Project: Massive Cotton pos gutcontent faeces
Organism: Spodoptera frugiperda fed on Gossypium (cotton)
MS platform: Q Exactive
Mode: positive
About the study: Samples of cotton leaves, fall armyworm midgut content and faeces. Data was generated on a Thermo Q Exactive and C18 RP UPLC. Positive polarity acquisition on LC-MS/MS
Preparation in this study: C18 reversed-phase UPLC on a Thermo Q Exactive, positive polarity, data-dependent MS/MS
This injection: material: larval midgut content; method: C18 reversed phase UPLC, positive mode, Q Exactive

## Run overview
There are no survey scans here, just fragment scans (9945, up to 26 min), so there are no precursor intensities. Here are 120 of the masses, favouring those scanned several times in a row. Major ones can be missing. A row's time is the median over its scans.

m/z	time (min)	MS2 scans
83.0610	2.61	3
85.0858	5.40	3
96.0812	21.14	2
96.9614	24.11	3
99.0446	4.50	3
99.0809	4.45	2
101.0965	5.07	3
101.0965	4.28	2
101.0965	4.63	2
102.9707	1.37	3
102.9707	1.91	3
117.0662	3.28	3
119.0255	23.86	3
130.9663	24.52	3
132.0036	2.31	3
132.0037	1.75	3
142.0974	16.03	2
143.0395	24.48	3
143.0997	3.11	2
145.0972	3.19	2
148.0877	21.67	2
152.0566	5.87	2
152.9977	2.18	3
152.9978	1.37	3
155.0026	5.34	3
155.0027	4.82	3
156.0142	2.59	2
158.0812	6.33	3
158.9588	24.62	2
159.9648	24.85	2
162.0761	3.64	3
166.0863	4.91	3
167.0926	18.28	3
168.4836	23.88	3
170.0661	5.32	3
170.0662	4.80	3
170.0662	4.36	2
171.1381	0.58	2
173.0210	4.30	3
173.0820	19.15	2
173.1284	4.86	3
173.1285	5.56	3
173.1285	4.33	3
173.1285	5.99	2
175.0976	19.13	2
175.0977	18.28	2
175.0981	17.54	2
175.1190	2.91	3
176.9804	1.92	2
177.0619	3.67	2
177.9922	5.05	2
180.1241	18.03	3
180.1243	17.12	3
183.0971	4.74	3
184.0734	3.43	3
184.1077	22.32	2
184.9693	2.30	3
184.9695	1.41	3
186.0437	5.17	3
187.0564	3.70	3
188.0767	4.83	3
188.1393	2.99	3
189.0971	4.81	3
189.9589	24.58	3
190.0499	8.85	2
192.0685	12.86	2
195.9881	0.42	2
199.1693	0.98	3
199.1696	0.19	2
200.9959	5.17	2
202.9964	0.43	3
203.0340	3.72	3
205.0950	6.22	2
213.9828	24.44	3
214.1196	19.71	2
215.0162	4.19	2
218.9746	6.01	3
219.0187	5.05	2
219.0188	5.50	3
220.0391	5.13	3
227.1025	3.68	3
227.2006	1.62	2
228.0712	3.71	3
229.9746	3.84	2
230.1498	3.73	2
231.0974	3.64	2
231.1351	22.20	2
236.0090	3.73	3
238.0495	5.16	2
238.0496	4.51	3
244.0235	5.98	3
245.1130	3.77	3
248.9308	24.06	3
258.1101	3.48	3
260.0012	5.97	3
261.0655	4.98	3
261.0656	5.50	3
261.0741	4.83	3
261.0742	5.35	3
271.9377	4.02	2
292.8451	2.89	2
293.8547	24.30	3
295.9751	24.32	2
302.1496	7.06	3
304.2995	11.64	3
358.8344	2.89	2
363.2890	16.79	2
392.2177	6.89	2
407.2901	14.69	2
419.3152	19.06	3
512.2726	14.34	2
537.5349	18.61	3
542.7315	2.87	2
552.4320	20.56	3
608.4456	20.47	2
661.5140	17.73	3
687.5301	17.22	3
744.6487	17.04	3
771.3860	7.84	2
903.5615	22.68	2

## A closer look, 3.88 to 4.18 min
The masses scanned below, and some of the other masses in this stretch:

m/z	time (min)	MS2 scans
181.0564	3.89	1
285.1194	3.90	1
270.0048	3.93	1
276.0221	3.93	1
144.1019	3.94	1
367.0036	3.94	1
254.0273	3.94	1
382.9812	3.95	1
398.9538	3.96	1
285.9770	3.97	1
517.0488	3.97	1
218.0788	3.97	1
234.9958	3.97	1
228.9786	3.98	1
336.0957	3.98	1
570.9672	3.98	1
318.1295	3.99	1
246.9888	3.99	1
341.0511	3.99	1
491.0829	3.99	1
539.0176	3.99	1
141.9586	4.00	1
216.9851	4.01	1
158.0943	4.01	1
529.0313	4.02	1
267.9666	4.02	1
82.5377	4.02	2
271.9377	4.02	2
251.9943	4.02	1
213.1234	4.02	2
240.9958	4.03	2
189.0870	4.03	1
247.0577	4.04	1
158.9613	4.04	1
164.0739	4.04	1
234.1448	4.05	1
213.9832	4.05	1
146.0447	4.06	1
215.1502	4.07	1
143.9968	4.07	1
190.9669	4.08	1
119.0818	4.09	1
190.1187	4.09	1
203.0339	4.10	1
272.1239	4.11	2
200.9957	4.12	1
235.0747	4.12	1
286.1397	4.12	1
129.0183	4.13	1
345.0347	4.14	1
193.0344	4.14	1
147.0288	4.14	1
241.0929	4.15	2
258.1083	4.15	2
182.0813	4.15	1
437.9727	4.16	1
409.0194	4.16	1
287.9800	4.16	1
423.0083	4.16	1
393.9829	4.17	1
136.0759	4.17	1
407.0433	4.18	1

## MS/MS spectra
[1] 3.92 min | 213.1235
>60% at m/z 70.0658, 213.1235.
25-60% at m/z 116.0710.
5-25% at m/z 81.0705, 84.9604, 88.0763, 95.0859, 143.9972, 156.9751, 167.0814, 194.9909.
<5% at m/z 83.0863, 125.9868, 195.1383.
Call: Ion C10H17N2O3+, likely [M+H]+ of C10H16N2O3; structure open. Class: Carboxylic acids and derivatives.
Peak assignments: 70.0658 C4H8N+ (loss of C6H9NO3); 81.0705 C6H9+ (loss of C4H8N2O3); 83.0863 C6H11+ (loss of C4H6N2O3); 88.0763 C4H10NO+ (loss of C6H7NO2); 95.0859 C7H11+ (loss of C3H6N2O3); 116.0710 C5H10NO2+ (loss of C5H7NO); 167.0814 C8H11N2O2+ (loss of C2H6O); 213.1235 precursor
Chance of each structure for C10H16N2O3 [M+H]+: Pro-Pro, O=C(O)C1CCCN1C(=O)C1CCCN1 57%; something else 43%

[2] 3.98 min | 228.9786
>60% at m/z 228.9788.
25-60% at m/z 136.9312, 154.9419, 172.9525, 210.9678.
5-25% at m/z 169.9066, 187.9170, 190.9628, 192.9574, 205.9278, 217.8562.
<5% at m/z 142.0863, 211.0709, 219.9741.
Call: Reads as inorganic or metal-containing ion.

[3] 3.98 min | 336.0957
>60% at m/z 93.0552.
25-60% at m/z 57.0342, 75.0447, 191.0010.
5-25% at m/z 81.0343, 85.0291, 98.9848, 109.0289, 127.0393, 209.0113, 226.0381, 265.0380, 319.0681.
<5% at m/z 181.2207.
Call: Tentatively O=S(=O)(O)CC1OC(OCC(O)CO)C(O)C(O)C1O or a related isomer (C9H18O10S, [M+NH4]+). Class: Glycerolipids.
Peak assignments: 57.0342 C3H5O+; 75.0447 C3H7O2+; 81.0343 C5H5O+; 85.0291 C4H5O2+; 93.0552 C3H9O3+; 109.0289 C6H5O2+; 127.0393 C6H7O3+; 191.0010 C6H7O5S+; 209.0113 C6H9O6S+; 226.0381 C6H12NO6S+; 265.0380 C9H13O7S+

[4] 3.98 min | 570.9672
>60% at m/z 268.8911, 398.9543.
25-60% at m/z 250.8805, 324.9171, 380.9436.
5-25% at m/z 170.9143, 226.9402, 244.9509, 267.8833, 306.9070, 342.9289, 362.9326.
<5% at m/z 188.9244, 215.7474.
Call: Reads as inorganic or metal-containing ion.

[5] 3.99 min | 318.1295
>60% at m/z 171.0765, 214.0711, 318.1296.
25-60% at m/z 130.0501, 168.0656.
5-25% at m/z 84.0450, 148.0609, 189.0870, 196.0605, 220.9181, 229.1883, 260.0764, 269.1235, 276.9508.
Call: Ion C12H20N3O7+, likely [M+H]+ of C12H19N3O7; structure open. Class: Carboxylic acids and derivatives.
Peak assignments: 84.0450 C4H6NO+; 130.0501 C5H8NO3+ (loss of C7H12N2O4); 148.0609 C5H10NO4+ (loss of C7H10N2O3); 168.0656 C8H10NO3+ (loss of C4H10N2O4); 171.0765 C7H11N2O3+ (loss of C5H9NO4); 189.0870 C7H13N2O4+ (loss of C5H7NO3); 196.0605 C9H10NO4+ (loss of C3H10N2O3); 214.0711 C9H12NO5+ (loss of C3H8N2O2); 260.0764 C10H14NO7+ (loss of C2H6N2); 318.1296 precursor

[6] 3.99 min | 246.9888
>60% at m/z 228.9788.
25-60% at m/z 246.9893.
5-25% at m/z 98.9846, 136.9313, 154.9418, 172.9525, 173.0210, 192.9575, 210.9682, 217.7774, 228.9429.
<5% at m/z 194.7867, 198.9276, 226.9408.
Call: Reads as inorganic or metal-containing ion.

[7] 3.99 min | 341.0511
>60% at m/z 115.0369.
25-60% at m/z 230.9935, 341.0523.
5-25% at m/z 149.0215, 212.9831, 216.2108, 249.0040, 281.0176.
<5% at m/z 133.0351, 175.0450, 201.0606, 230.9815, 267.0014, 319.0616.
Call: Appears at about the same time as scan 3, and the two masses fit one molecule, C9H18O10S, as [M+NH4]+ there and [M+Na]+ here. Tentatively O=S(=O)(O)CC1OC(OCC(O)CO)C(O)C(O)C1O or a related isomer (C9H18O10S, [M+Na]+). Class: Glycerolipids.
Peak assignments: 115.0369 C3H8NaO3+; 201.0606 C5H13O8+ (loss of C4H5NaO2S); 230.9815 C4H7O9S+ (loss of C5H11NaO); 249.0040 C6H10NaO7S+ (loss of C3H8O3); 341.0523 precursor

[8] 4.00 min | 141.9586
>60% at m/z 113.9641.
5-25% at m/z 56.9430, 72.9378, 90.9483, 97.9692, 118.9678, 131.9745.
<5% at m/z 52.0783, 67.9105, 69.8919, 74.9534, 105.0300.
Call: Reads as inorganic or metal-containing ion.

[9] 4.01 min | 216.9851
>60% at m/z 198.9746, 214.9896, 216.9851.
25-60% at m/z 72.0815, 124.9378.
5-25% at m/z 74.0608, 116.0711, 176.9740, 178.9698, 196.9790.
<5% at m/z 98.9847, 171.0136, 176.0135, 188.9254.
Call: Losses from the precursor: H2O to 198.9746.

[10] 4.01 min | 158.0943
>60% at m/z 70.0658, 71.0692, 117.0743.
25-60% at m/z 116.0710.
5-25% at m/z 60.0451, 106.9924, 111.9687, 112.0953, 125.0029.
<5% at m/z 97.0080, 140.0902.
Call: Small ions: 116.0710 C5H10NO2+, 70.0658 C4H8N+, 60.0451 C2H6NO+.

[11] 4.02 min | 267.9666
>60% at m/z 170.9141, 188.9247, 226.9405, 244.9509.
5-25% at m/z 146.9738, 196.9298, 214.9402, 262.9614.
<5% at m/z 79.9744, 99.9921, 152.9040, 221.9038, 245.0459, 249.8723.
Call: Reads as inorganic or metal-containing ion.

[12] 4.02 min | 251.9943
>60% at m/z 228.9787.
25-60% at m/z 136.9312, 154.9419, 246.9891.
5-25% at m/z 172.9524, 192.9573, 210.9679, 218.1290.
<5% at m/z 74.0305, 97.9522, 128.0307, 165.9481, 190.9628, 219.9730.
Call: Reads as inorganic or metal-containing ion.

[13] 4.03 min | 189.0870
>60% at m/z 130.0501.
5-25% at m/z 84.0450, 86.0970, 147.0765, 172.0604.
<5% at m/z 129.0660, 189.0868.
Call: Neutral formula C7H12N2O4 ([M+H]+); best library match Aceglutamide, SMILES CC(=O)NC(CCC(N)=O)C(=O)O.
Peak assignments: 84.0450 C4H6NO+ (loss of C3H7NO3); 129.0660 C5H9N2O2+ (loss of C2H4O2); 130.0501 C5H8NO3+ (loss of C2H5NO); 147.0765 C5H11N2O3+ (loss of C2H2O); 172.0604 C7H10NO4+ (loss of NH3); 189.0868 precursor

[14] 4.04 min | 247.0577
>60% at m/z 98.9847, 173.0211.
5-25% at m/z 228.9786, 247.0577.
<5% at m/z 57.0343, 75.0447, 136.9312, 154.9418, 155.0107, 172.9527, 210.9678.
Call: Likely glycero-3-phospho-(1'-glycerol), O=P(O)(OCC(O)CO)OCC(O)CO (C6H15O8P, [M+H]+).
Peak assignments: 98.9847 H4O4P+ (loss of C6H12O4); 173.0211 C3H10O6P+ (loss of C3H6O2); 247.0577 precursor
Chance of each structure for C6H15O8P [M+H]+: glycero-3-phospho-(1'-glycerol), O=P(O)(OCC(O)CO)OCC(O)CO 72%; O=P(O)(OCC(O)CO)OC(CO)CO 4%; something else 24%

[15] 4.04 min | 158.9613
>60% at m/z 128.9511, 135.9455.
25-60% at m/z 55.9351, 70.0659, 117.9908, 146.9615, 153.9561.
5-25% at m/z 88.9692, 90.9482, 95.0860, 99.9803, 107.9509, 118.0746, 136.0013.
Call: Reads as salt cluster ion.

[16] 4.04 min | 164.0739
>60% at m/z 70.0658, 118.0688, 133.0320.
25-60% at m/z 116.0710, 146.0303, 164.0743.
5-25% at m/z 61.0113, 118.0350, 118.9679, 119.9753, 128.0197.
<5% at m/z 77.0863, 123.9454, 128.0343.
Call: Ion formula C6H14NO2S+; adduct and structure open.
Peak assignments: 61.0113 C2H5S+ (loss of C4H9NO2); 70.0658 C4H8N+ (loss of C2H6O2S); 116.0710 C5H10NO2+ (loss of CH4S); 118.0688 C5H12NS+ (loss of CH2O2); 133.0320 C5H9O2S+ (loss of CH5N); 164.0743 precursor

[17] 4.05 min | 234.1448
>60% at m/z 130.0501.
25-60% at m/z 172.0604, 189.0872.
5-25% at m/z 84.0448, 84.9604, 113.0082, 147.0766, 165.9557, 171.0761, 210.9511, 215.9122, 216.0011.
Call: Ion formula C9H20N3O4+; adduct and structure open.
Peak assignments: 84.0448 C4H6NO+ (loss of C5H14N2O3); 130.0501 C5H8NO3+ (loss of C4H12N2O); 147.0766 C5H11N2O3+ (loss of C4H9NO); 171.0761 C7H11N2O3+; 189.0872 C7H13N2O4+ (loss of C2H7N)

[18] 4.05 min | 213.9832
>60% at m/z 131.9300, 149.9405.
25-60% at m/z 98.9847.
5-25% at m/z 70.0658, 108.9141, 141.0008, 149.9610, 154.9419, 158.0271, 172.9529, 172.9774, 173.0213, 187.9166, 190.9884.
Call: Reads as inorganic or metal-containing ion.

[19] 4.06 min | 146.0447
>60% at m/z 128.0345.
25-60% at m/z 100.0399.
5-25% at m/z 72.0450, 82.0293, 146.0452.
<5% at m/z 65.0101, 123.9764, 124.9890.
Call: Ion formula C5H8NO4+; adduct and structure open.
Peak assignments: 72.0450 C3H6NO+ (loss of C2H2O3); 82.0293 C4H4NO+ (loss of CH2O2 + H2O); 100.0399 C4H6NO2+ (loss of CH2O2); 128.0345 C5H6NO3+ (loss of H2O); 146.0452 precursor
Chance of each structure for C5H7NO4 [M+H]+: 2-iminopentanedioic acid, N=C(CCC(=O)O)C(=O)O 12%; something else 88%

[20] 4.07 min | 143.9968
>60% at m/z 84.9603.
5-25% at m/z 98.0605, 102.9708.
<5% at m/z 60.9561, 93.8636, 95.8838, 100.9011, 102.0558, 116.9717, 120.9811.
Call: Probably not a sample metabolite as such: calcium adduct ion, CaC4H5N2Na+.

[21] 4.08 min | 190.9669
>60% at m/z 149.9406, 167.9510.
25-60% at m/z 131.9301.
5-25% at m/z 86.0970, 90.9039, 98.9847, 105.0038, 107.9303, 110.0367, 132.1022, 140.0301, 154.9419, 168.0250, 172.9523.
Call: Reads as inorganic or metal-containing ion.

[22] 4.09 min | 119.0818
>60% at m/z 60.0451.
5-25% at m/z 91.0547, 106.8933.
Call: Tentative composition C4H11N2O2+.
Peak assignments: 60.0451 C2H6NO+ (loss of C2H5NO)

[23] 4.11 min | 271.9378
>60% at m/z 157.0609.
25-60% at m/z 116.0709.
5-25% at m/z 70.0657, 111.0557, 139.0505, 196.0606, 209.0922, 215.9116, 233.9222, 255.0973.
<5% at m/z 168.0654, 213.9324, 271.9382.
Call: Reads as inorganic or metal-containing ion. A better scan would help confirm this.

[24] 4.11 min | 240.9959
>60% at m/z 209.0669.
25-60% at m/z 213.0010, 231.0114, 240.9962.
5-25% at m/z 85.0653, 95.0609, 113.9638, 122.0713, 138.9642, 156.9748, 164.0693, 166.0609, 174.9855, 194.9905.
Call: Losses from the precursor: CO to 213.0010, CH2O2 to 194.9905.

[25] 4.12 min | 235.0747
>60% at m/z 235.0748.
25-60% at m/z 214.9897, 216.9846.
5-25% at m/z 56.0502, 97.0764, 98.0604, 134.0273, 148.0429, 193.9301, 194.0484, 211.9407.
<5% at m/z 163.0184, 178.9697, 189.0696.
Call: Losses from the precursor: CH2O2 to 189.0696. Small ions: 98.0604 C5H8NO+, 97.0764 C5H9N2+, 56.0502 C3H6N+.

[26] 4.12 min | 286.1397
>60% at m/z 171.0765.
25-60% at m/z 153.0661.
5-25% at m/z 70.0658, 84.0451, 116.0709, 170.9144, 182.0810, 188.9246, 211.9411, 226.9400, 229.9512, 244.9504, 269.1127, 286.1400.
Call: Ion C12H20N3O5+, likely [M+H]+ of C12H19N3O5; structure open. Class: Carboxylic acids and derivatives.
Peak assignments: 70.0658 C4H8N+; 84.0451 C4H6NO+; 116.0709 C5H10NO2+ (loss of C7H10N2O3); 153.0661 C7H9N2O2+ (loss of C5H11NO3); 171.0765 C7H11N2O3+ (loss of C5H9NO2); 182.0810 C9H12NO3+ (loss of C3H8N2O2); 286.1400 precursor

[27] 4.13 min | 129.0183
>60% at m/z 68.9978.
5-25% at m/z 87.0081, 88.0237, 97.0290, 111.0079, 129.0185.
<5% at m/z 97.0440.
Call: Tentative composition C5H5O4+. Possibly formed in the source.
Peak assignments: 68.9978 C3HO2+ (loss of C2H4O2); 87.0081 C3H3O3+ (loss of C2H2O); 111.0079 C5H3O3+ (loss of H2O); 129.0185 precursor

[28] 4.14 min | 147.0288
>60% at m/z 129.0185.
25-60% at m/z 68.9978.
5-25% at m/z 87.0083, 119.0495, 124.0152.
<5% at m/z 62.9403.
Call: Tentatively Acetonedicarboxylic acid, O=C(O)CC(=O)CC(=O)O (C5H6O5, [M+H]+).
Peak assignments: 68.9978 C3HO2+ (loss of C2H6O3); 87.0083 C3H3O3+ (loss of C2H4O2); 129.0185 C5H5O4+ (loss of H2O)
Chance of each structure for C5H6O5 [M+H]+: Acetonedicarboxylic acid, O=C(O)CC(=O)CC(=O)O 62%; Alpha-ketoglutaric acid, O=C(O)CCC(=O)C(=O)O 3%; something else 35%

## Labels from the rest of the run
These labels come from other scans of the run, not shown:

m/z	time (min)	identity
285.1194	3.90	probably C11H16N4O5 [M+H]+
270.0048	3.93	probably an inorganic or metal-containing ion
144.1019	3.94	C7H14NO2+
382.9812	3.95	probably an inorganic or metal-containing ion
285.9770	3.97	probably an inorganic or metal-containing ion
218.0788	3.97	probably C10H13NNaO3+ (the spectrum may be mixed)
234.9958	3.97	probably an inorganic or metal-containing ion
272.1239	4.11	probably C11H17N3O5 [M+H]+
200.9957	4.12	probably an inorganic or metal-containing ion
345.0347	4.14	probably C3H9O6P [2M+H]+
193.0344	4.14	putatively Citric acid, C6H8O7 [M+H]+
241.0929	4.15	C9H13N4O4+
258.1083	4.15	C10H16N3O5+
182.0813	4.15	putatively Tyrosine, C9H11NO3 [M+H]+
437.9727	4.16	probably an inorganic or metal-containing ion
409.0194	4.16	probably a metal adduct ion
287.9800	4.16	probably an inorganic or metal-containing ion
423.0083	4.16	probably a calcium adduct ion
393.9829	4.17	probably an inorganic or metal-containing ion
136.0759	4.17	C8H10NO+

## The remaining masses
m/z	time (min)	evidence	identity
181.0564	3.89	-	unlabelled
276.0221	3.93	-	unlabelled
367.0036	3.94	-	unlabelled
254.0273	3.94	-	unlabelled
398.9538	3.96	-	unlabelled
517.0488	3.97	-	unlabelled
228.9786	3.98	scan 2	probably an inorganic or metal-containing ion
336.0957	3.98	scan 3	tentatively O=S(=O)(O)CC1OC(OCC(O)CO)C(O)C(O)C1O or an isomer, C9H18O10S [M+NH4]+
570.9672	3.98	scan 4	probably an inorganic or metal-containing ion
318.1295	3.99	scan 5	probably C12H19N3O7 [M+H]+
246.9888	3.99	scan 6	probably an inorganic or metal-containing ion
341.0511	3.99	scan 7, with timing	probably [M+Na]+ of the molecule that gives 336.0957 (tentatively O=S(=O)(O)CC1OC(OCC(O)CO)C(O)C(O)C1O or an isomer)
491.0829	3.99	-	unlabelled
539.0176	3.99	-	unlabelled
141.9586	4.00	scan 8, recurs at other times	probably an inorganic or metal-containing ion (perhaps background, or a peak's tail)
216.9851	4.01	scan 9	unlabelled
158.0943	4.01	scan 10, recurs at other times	unlabelled (perhaps background, or a peak's tail)
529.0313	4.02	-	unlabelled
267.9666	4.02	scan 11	probably an inorganic or metal-containing ion
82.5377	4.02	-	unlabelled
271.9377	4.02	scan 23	probably an inorganic or metal-containing ion
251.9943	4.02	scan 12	probably an inorganic or metal-containing ion
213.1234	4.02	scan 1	probably C10H16N2O3 [M+H]+
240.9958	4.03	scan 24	unlabelled
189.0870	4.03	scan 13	putatively Aceglutamide, C7H12N2O4 [M+H]+
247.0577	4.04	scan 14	likely glycero-3-phospho-(1'-glycerol), C6H15O8P [M+H]+
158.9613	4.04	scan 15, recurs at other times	probably a salt cluster ion (perhaps background, or a peak's tail)
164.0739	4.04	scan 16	C6H14NO2S+
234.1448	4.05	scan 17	C9H20N3O4+
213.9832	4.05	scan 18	probably an inorganic or metal-containing ion
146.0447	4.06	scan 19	C5H8NO4+
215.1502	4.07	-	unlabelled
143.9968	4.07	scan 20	probably a calcium adduct ion
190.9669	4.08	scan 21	probably an inorganic or metal-containing ion
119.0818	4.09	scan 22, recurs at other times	tentatively C4H11N2O2+ (perhaps background, or a peak's tail)
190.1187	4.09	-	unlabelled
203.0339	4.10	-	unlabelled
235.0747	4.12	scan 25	unlabelled
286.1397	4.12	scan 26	probably C12H19N3O5 [M+H]+
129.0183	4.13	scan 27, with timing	probably [M+H-H2O]+ of the molecule that gives 147.0288 (tentatively Acetonedicarboxylic acid)
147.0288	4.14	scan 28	tentatively Acetonedicarboxylic acid, C5H6O5 [M+H]+
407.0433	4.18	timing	probably [2M+Na]+ of the molecule that gives 193.0344 (putatively Citric acid)

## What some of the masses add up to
- At 3.98 min, 2 masses probably come from one molecule, tentatively O=S(=O)(O)CC1OC(OCC(O)CO)C(O)C(O)C1O or an isomer (C9H18O10S): 336.0957 [M+NH4]+ and 341.0511 [M+Na]+.
- At 4.14 min, 2 masses probably come from one molecule, putatively Citric acid (C6H8O7): 193.0344 [M+H]+ and 407.0433 [2M+Na]+.
- At 4.14 min, 2 masses probably come from one molecule, tentatively Acetonedicarboxylic acid (C5H6O5): 147.0288 [M+H]+ and 129.0183 [M+H-H2O]+.